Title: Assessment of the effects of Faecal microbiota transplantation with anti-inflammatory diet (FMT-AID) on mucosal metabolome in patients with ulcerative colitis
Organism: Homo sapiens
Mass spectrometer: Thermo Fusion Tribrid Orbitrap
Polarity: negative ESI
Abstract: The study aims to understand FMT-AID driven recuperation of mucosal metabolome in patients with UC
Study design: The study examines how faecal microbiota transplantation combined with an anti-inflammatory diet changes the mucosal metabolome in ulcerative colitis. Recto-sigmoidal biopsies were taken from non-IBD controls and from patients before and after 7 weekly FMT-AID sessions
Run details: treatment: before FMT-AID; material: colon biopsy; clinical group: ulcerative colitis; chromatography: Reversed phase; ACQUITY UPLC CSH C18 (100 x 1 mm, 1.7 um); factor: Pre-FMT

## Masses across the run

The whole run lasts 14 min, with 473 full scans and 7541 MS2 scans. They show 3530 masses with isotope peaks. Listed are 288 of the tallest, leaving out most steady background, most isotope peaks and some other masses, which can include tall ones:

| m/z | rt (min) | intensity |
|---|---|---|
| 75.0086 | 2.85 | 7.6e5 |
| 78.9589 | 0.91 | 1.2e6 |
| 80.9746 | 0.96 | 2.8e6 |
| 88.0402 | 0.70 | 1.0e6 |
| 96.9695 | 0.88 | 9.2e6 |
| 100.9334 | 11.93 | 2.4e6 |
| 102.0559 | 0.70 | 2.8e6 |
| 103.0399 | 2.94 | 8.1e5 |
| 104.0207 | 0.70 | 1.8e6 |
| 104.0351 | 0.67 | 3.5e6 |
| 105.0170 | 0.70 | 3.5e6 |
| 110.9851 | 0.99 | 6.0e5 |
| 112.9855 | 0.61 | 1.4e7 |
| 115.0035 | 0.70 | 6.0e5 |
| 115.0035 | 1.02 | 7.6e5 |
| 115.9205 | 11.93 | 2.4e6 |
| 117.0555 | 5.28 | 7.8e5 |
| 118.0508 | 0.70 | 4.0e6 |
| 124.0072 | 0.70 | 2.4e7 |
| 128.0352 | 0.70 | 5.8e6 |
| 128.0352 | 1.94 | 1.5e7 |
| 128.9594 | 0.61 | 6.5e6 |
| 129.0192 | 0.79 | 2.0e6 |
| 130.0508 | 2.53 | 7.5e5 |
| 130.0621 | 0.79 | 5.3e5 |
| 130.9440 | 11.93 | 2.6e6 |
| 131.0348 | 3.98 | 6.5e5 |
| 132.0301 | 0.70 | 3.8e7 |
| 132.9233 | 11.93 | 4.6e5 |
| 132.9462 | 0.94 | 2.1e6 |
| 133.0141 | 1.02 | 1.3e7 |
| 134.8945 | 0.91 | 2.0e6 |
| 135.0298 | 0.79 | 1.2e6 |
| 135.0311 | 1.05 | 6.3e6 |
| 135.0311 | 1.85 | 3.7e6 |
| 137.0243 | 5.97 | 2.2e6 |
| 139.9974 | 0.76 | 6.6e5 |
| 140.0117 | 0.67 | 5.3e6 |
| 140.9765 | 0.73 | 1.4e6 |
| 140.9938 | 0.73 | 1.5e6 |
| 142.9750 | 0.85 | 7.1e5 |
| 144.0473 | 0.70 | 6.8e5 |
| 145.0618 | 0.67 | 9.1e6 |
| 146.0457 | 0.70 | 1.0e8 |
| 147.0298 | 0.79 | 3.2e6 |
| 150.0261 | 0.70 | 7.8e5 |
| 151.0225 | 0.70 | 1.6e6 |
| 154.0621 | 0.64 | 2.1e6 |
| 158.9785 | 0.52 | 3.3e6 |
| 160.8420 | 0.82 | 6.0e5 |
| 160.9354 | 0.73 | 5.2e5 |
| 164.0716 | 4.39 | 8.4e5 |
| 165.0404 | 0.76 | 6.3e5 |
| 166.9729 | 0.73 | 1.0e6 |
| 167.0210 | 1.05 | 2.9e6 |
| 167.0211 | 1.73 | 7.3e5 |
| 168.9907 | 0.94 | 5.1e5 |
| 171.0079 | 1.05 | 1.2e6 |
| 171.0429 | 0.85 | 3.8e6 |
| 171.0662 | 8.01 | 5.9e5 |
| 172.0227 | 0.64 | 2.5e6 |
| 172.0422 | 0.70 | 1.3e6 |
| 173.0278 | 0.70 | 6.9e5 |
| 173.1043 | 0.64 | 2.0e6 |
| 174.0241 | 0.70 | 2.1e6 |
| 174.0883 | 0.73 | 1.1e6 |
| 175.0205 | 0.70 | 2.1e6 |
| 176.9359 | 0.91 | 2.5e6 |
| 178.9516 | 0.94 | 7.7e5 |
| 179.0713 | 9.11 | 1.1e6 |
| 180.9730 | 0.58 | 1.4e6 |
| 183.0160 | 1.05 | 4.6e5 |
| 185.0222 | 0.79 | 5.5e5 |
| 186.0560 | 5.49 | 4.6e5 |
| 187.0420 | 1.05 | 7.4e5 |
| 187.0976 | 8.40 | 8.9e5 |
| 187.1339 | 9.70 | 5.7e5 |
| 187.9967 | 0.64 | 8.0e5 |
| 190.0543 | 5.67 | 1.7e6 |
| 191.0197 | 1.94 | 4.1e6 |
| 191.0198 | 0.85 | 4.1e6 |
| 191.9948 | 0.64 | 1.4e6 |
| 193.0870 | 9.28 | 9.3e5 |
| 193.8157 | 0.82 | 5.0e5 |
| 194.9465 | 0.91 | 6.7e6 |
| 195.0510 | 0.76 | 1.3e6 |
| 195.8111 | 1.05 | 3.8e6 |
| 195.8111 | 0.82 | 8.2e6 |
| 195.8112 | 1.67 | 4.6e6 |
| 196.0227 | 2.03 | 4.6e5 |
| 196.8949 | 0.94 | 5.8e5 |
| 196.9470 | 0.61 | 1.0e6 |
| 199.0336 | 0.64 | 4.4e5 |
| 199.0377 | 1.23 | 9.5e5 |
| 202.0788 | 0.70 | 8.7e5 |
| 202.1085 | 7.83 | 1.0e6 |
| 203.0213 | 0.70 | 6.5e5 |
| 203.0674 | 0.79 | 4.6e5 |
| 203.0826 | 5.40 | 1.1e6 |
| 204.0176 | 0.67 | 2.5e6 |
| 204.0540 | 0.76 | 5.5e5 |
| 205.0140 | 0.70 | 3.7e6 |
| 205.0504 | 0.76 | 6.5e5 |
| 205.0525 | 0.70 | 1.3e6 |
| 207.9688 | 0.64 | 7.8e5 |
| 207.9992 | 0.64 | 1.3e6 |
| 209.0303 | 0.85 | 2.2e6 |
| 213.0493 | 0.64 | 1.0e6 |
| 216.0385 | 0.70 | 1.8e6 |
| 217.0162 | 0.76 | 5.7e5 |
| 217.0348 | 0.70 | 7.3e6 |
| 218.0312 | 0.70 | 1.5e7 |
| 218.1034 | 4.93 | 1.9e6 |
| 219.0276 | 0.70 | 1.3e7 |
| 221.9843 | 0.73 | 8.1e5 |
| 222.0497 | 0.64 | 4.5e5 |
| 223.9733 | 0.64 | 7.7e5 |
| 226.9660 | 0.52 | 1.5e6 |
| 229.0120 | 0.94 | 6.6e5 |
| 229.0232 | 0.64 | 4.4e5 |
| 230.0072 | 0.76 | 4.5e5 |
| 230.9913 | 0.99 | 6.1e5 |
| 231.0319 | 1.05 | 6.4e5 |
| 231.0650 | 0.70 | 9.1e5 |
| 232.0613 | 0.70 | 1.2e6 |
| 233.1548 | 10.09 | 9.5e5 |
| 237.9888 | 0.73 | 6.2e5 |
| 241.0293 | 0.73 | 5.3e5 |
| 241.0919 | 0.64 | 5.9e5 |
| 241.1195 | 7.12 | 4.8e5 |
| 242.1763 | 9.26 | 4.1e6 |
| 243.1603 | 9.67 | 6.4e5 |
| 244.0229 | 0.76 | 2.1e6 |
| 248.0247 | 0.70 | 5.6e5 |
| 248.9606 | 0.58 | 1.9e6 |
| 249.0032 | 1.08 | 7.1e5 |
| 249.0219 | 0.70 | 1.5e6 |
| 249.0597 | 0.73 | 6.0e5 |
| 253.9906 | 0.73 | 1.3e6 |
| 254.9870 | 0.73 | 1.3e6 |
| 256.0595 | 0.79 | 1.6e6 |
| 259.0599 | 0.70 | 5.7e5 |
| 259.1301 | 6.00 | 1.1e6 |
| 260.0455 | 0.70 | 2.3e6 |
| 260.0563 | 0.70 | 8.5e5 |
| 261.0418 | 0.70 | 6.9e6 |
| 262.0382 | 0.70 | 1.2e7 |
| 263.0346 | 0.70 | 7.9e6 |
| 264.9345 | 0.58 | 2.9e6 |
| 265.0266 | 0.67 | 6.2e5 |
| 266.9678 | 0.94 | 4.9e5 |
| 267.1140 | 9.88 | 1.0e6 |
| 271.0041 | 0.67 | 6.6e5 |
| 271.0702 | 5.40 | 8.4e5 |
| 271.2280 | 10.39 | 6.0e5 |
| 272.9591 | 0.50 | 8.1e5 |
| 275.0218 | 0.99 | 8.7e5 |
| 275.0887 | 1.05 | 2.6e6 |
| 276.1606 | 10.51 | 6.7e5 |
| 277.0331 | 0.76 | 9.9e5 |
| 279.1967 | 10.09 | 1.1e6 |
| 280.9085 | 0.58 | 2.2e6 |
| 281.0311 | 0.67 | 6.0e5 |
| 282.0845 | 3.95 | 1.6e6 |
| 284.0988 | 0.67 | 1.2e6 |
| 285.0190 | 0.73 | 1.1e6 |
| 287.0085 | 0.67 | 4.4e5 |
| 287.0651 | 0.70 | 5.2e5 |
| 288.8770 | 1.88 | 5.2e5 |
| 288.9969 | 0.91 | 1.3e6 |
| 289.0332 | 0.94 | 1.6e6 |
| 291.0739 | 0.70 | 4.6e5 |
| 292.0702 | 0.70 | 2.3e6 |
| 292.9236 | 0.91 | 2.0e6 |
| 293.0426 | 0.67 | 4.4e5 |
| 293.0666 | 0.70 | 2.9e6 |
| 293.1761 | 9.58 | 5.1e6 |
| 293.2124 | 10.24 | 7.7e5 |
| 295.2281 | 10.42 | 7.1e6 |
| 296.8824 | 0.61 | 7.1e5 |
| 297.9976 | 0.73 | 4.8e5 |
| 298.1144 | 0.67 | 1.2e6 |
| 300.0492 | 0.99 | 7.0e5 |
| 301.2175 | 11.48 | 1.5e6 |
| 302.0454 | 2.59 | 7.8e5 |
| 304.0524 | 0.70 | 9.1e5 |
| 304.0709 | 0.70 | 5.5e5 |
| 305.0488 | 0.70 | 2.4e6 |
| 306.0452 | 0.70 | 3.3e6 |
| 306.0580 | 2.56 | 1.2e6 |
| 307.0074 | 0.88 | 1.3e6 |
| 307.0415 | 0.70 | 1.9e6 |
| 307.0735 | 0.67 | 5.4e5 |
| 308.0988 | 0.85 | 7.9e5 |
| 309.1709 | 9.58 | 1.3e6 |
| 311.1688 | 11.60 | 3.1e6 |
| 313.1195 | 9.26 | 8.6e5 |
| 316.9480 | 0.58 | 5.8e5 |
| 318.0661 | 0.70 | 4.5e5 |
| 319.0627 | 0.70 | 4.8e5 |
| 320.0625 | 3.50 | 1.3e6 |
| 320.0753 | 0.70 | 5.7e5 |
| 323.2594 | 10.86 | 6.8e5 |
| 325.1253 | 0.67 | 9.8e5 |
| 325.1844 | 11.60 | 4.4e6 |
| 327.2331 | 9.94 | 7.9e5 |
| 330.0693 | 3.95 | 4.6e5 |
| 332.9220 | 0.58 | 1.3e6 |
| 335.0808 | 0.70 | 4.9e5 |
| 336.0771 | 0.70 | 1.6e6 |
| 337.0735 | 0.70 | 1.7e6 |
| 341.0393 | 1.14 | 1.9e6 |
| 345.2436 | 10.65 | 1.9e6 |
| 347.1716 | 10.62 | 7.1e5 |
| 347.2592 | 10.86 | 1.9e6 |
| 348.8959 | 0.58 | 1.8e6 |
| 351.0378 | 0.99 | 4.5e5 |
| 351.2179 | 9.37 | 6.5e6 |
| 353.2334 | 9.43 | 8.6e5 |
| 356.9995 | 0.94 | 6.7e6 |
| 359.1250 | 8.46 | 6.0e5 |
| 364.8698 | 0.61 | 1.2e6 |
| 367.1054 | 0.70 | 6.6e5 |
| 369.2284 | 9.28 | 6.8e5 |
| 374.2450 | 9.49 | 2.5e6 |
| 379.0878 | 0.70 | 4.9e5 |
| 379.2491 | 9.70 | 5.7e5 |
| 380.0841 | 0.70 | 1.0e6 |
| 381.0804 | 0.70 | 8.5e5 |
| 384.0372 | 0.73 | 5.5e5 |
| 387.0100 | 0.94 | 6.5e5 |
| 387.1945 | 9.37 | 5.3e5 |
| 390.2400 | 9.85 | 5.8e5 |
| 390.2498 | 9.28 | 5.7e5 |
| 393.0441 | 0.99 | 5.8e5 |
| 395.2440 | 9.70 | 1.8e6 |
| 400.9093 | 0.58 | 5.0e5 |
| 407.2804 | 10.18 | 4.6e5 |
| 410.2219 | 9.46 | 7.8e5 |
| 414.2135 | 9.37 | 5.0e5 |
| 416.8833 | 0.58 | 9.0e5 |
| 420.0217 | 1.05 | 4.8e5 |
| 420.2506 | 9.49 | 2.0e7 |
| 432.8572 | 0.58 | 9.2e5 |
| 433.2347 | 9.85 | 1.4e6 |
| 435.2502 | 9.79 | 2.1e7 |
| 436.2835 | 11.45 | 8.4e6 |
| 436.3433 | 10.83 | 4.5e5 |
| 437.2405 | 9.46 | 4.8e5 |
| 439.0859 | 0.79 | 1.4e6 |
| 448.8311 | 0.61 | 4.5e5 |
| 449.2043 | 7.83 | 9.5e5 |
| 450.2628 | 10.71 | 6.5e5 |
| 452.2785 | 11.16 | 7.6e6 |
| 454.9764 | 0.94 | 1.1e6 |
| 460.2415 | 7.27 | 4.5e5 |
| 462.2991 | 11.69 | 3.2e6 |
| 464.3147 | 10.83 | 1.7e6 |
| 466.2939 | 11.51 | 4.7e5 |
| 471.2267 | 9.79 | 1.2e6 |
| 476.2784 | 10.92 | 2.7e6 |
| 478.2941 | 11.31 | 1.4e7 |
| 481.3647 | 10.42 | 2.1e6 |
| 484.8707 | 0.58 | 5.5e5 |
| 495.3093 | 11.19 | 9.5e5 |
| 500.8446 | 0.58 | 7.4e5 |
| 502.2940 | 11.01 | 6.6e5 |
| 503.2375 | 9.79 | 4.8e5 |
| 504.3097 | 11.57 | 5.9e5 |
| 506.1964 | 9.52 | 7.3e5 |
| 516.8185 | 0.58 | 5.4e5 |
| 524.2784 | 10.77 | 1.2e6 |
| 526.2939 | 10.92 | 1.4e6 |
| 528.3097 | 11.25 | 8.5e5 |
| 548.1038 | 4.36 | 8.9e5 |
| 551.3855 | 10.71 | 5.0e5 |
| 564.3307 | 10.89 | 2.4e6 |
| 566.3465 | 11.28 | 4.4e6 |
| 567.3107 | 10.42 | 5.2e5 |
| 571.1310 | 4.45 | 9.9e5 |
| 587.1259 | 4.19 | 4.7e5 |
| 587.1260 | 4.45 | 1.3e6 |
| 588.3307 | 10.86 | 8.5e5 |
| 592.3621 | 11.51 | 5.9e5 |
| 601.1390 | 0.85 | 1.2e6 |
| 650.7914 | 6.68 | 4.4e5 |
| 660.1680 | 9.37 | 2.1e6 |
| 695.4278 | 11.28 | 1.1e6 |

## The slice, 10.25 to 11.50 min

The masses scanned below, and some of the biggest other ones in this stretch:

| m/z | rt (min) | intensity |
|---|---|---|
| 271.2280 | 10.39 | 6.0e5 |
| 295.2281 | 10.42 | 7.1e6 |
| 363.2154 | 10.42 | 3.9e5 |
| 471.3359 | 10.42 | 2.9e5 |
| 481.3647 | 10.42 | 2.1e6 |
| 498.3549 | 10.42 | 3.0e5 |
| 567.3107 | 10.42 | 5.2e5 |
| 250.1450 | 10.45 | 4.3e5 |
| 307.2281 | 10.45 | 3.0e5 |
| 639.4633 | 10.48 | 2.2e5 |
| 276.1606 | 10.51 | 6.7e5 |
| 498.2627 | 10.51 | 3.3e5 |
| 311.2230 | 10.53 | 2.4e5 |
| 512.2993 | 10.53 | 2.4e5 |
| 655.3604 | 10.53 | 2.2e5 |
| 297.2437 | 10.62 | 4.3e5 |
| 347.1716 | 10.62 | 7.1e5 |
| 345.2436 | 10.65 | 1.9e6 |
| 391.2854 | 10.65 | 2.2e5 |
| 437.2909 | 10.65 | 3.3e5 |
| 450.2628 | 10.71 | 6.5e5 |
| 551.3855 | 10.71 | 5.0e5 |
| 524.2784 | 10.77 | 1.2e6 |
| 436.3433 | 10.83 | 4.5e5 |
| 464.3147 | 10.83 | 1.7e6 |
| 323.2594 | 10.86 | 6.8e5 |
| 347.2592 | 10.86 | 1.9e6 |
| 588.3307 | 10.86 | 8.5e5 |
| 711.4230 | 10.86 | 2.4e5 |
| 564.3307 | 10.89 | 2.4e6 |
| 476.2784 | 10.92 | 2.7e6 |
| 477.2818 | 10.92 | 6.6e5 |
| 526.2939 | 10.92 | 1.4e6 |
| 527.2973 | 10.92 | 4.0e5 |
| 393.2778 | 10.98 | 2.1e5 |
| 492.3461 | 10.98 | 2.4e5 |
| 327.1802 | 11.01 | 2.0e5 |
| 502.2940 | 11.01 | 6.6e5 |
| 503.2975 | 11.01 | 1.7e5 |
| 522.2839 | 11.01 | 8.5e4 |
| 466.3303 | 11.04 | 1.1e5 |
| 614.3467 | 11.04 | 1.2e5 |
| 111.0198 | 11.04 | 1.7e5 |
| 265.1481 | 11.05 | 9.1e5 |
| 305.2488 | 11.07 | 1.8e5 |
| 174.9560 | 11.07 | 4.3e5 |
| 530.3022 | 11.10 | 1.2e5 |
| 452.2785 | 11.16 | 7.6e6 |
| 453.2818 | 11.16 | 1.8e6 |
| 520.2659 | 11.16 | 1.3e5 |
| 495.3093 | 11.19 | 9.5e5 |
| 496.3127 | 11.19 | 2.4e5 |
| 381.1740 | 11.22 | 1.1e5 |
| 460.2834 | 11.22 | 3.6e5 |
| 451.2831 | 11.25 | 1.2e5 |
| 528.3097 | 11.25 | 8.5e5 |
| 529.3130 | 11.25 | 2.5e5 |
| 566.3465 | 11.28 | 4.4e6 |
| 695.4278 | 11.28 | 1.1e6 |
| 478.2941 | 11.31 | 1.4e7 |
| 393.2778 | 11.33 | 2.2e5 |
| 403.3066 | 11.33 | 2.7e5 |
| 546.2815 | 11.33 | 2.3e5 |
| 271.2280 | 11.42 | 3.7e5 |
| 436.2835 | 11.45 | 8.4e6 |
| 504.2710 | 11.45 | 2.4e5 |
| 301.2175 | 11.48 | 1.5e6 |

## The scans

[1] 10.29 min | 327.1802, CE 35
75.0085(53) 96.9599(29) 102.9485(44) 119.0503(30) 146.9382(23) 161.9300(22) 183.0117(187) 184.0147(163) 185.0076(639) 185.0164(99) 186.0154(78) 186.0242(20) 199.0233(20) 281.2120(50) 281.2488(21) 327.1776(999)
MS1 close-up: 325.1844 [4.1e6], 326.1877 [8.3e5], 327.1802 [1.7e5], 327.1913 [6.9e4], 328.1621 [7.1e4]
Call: Ion formula probably C18H29O3S-. What was isolated is the M+2 isotope of that ion.

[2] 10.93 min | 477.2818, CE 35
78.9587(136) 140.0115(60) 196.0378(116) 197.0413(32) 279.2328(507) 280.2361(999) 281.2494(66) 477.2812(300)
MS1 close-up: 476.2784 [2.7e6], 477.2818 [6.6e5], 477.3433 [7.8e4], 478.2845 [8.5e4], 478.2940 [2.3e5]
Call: Composition C23H43NO7P-; not identified further. What was isolated is the M+1 isotope of that ion.

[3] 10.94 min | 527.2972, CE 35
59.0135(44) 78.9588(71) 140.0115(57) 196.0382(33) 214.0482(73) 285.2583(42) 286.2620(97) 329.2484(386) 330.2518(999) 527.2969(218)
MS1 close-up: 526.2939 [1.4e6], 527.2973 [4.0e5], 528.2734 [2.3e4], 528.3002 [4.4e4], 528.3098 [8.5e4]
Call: Composition C27H45NO7P-; not identified further. What was isolated is the M+1 isotope of that ion.

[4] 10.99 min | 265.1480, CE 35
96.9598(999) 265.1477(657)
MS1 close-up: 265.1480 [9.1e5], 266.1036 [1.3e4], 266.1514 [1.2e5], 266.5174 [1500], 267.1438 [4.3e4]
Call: Likely Dodecyl sulfate, CCCCCCCCCCCCOS(=O)(=O)O or a close isomer (C12H26O4S, [M-H]-).
Peaks:
- 265.1477 C12H25O4S- precursor
- 96.9598 HO4S-

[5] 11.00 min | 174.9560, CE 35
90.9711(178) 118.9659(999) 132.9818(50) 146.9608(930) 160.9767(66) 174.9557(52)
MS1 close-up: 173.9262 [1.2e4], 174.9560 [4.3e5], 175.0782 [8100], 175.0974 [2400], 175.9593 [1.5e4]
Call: Reads as calcium adduct ion (CaC3H3O6-).

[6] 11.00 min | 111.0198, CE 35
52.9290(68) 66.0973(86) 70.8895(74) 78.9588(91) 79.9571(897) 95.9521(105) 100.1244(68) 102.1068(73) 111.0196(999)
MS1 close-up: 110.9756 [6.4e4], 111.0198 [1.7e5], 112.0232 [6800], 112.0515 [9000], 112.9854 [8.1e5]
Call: Reads as inorganic or metal-containing ion.

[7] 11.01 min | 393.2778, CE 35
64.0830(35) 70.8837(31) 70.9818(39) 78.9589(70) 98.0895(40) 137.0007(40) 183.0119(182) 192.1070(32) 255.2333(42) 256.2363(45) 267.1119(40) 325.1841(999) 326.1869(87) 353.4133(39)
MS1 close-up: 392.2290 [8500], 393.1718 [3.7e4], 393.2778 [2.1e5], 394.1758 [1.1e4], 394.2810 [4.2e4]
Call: Ion formula probably C20H42O5P-. Another ion of the same compound would help confirm this. Some main peaks are unassigned, so the spectrum may be mixed.

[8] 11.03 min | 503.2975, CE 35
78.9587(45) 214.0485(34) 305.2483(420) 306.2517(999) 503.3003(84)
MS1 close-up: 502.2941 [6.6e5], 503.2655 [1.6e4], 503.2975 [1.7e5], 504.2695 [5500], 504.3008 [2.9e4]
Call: Composition C25H45NO7P-; not identified further. What was isolated is the M+1 isotope of that ion.

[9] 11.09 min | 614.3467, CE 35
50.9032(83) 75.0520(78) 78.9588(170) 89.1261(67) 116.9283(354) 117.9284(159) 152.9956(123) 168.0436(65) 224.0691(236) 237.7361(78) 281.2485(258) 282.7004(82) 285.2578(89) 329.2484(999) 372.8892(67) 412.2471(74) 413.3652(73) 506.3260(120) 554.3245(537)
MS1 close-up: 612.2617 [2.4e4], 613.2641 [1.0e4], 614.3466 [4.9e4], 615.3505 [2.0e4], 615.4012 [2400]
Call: [M+HCOO]- of LPC 22:5, C30H52NO7P (rule-based lipid annotation).
Peaks:
- 554.3245 C29H49NO7P- (C2H4O2 lost)
- 412.2471 C18H39NO7P-
- 329.2484 C22H33O2-
- 285.2578 C21H33-
- 281.2485 C18H33O2-
- 224.0691 C7H15NO5P-
- 168.0436 C4H11NO4P-
- 152.9956 C3H6O5P-
- 78.9588 O3P-

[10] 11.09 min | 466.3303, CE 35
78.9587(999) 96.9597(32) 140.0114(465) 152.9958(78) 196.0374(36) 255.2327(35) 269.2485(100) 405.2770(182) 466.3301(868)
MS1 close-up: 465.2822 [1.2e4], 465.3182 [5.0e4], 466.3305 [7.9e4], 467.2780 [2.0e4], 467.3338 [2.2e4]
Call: A weak lead: LPE O-18:0, C23H50NO6P, [M-H]-.
Peaks:
- 466.3301 C23H49NO6P- precursor
- 405.2770 C21H42O5P- (C2H7NO lost)
- 269.2485 C17H33O2-
- 152.9958 C3H6O5P-
- 140.0114 C2H7NO4P-
- 78.9587 O3P-

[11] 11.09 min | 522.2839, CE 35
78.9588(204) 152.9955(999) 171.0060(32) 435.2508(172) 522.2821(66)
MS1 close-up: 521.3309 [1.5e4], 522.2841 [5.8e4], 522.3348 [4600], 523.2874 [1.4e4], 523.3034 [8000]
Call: Composition C24H45NO9P-; not identified further.
Peaks:
- 522.2821 C24H45NO9P- precursor
- 435.2508 C21H40O7P- (C3H5NO2 lost)
- 152.9955 C3H6O5P-
- 78.9588 O3P-

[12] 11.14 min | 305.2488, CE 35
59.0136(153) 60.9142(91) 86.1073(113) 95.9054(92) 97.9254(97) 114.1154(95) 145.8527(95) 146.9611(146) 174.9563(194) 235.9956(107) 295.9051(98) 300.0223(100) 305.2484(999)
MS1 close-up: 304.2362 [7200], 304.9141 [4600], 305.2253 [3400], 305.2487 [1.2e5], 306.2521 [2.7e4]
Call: Ion formula probably C20H33O2-. This scan alone may not settle the call.

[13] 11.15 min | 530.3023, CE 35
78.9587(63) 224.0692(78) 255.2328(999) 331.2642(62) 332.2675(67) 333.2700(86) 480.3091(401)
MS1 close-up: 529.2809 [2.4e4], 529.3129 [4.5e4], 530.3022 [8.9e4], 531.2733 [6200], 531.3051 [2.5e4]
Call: Probably LPC 16:0, C24H50NO7P, as [M+Cl]-.
Peaks:
- 331.2642 C22H35O2-
- 255.2328 C16H31O2-

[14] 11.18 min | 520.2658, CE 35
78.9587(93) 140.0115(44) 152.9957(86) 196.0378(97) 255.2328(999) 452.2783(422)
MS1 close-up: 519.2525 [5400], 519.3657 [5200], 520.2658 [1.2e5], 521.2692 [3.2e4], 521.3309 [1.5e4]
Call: Probably LPE 16:0, C21H44NO7P, as [M-H+HCOONa]-. Another ion of the same compound would help confirm this.
Peaks:
- 452.2783 C21H43NO7P- (CHNaO2 lost)
- 255.2328 C16H31O2-
- 78.9587 O3P-

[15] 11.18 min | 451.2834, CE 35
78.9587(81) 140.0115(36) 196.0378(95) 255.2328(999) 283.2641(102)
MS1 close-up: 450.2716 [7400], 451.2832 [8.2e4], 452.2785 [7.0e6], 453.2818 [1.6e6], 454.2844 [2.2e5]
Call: Tentatively CCCCCCCCCCCCCCCC(=O)OCC(O)COP(=O)(O)OCCC or a related isomer (C22H45O7P, [M-H]-).
Peaks:
- 283.2641 C18H35O2-
- 255.2328 C16H31O2-
- 78.9587 O3P-

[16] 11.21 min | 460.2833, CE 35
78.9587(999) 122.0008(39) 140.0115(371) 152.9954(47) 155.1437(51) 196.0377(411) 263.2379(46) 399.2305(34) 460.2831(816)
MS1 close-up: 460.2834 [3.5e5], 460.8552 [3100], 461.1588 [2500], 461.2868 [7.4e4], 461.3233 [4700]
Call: A weak lead: LPE O-18:3, C23H44NO6P, [M-H]-.
Peaks:
- 460.2831 C23H43NO6P- precursor
- 263.2379 C18H31O-
- 196.0377 C5H11NO5P-
- 155.1437 C10H19O-
- 152.9954 C3H6O5P-
- 140.0115 C2H7NO4P-
- 78.9587 O3P-

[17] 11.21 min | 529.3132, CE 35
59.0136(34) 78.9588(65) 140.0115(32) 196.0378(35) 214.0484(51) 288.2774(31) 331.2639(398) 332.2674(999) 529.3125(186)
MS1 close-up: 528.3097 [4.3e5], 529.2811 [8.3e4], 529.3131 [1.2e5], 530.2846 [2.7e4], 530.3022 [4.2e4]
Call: Ion formula probably C27H47NO7P-. What was isolated is the M+1 isotope of that ion.

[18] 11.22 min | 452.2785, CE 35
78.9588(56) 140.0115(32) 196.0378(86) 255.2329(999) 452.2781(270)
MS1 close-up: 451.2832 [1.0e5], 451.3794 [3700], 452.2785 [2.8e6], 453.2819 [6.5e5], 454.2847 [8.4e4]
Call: Appears at about the same time as scan 14, and the two masses fit one molecule, C21H44NO7P, as [M-H+HCOONa]- there and [M-H]- here. Fragments are those of a lysophosphatidylethanolamine. Mass fits LPE 16:0, C21H44NO7P, as [M-H]-.
Peaks:
- 452.2781 C21H43NO7P- precursor
- 255.2329 C16H31O2-
- 196.0378 C5H11NO5P-
- 78.9588 O3P-

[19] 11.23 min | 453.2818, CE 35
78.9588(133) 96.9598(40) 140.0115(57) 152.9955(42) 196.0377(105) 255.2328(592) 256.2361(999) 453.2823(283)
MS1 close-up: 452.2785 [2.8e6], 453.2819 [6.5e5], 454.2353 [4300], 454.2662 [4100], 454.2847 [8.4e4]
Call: Composition C21H43NO7P-; not identified further. What was isolated is the M+1 isotope of that ion.

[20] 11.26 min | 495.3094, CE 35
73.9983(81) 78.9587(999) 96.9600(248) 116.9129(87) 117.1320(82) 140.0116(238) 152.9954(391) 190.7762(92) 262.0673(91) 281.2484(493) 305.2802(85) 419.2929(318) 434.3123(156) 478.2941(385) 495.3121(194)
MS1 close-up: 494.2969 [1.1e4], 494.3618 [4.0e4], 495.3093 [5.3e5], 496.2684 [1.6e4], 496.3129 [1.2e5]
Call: Ion formula probably C24H48O8P-. This scan alone may not settle the call.
Peaks:
- 495.3121 C24H48O8P- precursor
- 419.2929 C22H44O5P- (C2H4O3 lost)
- 281.2484 C18H33O2-
- 152.9954 C3H6O5P-
- 140.0116 C6H4O4-•
- 78.9587 O3P-

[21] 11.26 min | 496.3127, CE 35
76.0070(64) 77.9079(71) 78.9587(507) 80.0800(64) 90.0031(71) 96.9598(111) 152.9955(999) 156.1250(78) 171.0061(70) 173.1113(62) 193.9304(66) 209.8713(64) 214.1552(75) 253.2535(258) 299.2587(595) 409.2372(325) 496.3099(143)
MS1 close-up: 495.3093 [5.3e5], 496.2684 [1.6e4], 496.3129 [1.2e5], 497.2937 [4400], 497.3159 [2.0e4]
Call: Ion formula probably C24H48O8P-. What was isolated is the M+1 isotope of that ion.

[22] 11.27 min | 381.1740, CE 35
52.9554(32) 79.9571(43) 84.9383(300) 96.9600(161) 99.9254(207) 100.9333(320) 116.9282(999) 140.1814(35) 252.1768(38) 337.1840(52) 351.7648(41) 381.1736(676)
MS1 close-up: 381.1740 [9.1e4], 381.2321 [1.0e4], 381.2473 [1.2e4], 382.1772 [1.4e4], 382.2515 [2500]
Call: Reads as chromium adduct ion (CrC18H33O5-).

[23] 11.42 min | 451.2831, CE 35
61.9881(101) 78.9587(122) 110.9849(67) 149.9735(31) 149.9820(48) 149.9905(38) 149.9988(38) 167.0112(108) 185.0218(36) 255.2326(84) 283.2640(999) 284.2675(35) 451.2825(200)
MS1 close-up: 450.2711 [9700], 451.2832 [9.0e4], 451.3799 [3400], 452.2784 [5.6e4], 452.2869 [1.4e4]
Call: Composition C22H44O7P-; not identified further.
Peaks:
- 451.2825 C22H44O7P- precursor
- 283.2640 C18H35O2-
- 255.2326 C16H31O2-
- 167.0112 C4H8O5P-
- 110.9849 CH4O4P-
- 78.9587 O3P-

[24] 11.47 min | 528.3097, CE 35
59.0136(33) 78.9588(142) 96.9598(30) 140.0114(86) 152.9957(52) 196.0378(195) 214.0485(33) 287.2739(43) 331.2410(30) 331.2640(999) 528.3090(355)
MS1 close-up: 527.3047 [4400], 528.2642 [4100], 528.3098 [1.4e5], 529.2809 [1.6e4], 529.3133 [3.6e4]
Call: Lipid: LPE 22:4 (C27H48NO7P, [M-H]-).
Peaks:
- 528.3090 C27H47NO7P- precursor
- 331.2640 C22H35O2-
- 287.2739 C21H35-
- 196.0378 C5H11NO5P-
- 152.9957 C3H6O5P-
- 140.0114 C2H7NO4P-
- 78.9588 O3P-

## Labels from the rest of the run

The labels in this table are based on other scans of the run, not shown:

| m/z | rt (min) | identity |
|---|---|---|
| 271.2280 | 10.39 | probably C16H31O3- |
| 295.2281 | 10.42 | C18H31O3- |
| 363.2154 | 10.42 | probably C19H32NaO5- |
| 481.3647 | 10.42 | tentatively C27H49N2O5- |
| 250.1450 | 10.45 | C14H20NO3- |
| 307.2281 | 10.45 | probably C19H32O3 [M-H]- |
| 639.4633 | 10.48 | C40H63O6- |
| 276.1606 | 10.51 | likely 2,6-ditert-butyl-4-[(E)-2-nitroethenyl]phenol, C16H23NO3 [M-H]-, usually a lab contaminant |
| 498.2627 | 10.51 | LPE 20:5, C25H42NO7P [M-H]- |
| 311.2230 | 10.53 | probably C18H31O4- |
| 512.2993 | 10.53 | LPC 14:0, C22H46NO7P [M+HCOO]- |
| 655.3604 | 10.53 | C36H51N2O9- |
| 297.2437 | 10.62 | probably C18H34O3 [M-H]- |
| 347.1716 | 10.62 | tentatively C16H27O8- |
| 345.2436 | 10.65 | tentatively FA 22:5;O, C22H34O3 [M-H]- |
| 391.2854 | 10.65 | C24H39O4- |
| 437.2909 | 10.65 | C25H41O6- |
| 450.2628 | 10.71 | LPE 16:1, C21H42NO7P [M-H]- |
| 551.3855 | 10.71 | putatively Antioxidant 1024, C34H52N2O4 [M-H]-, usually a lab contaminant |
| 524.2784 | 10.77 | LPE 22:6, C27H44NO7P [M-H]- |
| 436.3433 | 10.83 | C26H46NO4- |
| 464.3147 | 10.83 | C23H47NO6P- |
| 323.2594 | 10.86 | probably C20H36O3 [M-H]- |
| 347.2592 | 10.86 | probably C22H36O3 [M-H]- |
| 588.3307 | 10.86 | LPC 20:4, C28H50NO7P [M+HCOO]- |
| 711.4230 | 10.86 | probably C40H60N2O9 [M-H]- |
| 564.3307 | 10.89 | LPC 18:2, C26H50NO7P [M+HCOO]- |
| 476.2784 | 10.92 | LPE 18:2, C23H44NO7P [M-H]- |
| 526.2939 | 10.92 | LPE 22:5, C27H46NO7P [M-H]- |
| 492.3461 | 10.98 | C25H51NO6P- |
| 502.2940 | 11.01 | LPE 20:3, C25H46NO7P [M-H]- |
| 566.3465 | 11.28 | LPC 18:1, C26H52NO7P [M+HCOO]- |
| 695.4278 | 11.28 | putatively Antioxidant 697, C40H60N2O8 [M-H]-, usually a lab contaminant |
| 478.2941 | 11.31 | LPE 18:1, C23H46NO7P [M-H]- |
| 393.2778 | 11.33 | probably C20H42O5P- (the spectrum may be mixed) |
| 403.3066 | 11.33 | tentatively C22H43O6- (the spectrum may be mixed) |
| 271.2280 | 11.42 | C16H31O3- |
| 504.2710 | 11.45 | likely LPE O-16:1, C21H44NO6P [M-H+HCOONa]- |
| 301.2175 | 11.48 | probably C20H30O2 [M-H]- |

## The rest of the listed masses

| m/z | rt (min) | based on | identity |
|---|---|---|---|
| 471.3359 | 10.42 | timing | probably [M+Cl]- of the molecule that gives 481.3647 (tentatively C26H48N2O3) |
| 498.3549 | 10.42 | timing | probably [M+NO3]- of the molecule that gives 481.3647 (tentatively C26H48N2O3) |
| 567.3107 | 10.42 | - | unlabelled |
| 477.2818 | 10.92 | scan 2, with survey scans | probably an isotope peak of 476.2784 |
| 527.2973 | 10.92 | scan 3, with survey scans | probably an isotope peak of 526.2939 |
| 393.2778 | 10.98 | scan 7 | tentatively C20H42O5P- (the spectrum may be mixed) |
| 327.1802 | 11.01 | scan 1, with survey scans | probably an isotope peak of 325.1844 |
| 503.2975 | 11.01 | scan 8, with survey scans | probably an isotope peak of 502.2940 |
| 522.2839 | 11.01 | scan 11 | C24H45NO9P- |
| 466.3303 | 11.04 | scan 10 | tentatively LPE O-18:0, C23H50NO6P [M-H]- |
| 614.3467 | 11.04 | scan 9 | LPC 22:5, C30H52NO7P [M+HCOO]- |
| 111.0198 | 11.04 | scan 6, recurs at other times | probably an inorganic or metal-containing ion (perhaps background, or a peak's tail) |
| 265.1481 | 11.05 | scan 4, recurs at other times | likely Dodecyl sulfate or an isomer, C12H26O4S [M-H]-, usually a lab contaminant (perhaps background, or a peak's tail) |
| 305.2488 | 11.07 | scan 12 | tentatively C20H33O2- |
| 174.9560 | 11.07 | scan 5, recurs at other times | probably a calcium adduct ion (perhaps background, or a peak's tail) |
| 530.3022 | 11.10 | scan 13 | likely LPC 16:0, C24H50NO7P [M+Cl]- |
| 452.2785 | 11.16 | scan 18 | LPE 16:0, C21H44NO7P [M-H]- |
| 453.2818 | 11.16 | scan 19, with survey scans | probably an isotope peak of 452.2785 |
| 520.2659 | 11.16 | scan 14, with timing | probably [M-H+HCOONa]- of the molecule that gives 452.2785 (LPE 16:0) |
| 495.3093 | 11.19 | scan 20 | tentatively C24H48O8P- |
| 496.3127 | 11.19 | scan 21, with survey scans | probably an isotope peak of 495.3093 |
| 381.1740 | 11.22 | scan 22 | probably a chromium adduct ion |
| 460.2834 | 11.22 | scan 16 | tentatively LPE O-18:3, C23H44NO6P [M-H]- |
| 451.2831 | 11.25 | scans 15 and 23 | tentatively CCCCCCCCCCCCCCCC(=O)OCC(O)COP(=O)(O)OCCC or an isomer, C22H45O7P [M-H]- |
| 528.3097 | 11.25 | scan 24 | LPE 22:4, C27H48NO7P [M-H]- |
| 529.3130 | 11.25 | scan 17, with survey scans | probably an isotope peak of 528.3097 |
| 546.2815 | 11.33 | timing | probably [M-H+HCOONa]- of the molecule that gives 478.2941 (LPE 18:1) |
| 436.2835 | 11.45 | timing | probably [M-H]- of the molecule that gives 504.2710 (likely LPE O-16:1) |

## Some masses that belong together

- At 10.42 min, 3 masses probably come from one molecule, C26H48N2O3: 481.3647 [M+HCOO]-, 471.3359 [M+Cl]- and 498.3549 [M+NO3]-.
- At 11.16 min, 2 masses probably come from one molecule, LPE 16:0 (C21H44NO7P): 452.2785 [M-H]- and 520.2659 [M-H+HCOONa]-.
- At 11.31 min, 2 masses probably come from one molecule, LPE 18:1 (C23H46NO7P): 478.2941 [M-H]- and 546.2815 [M-H+HCOONa]-.
- At 11.45 min, 2 masses probably come from one molecule, likely LPE O-16:1 (C21H44NO6P): 504.2710 [M-H+HCOONa]- and 436.2835 [M-H]-.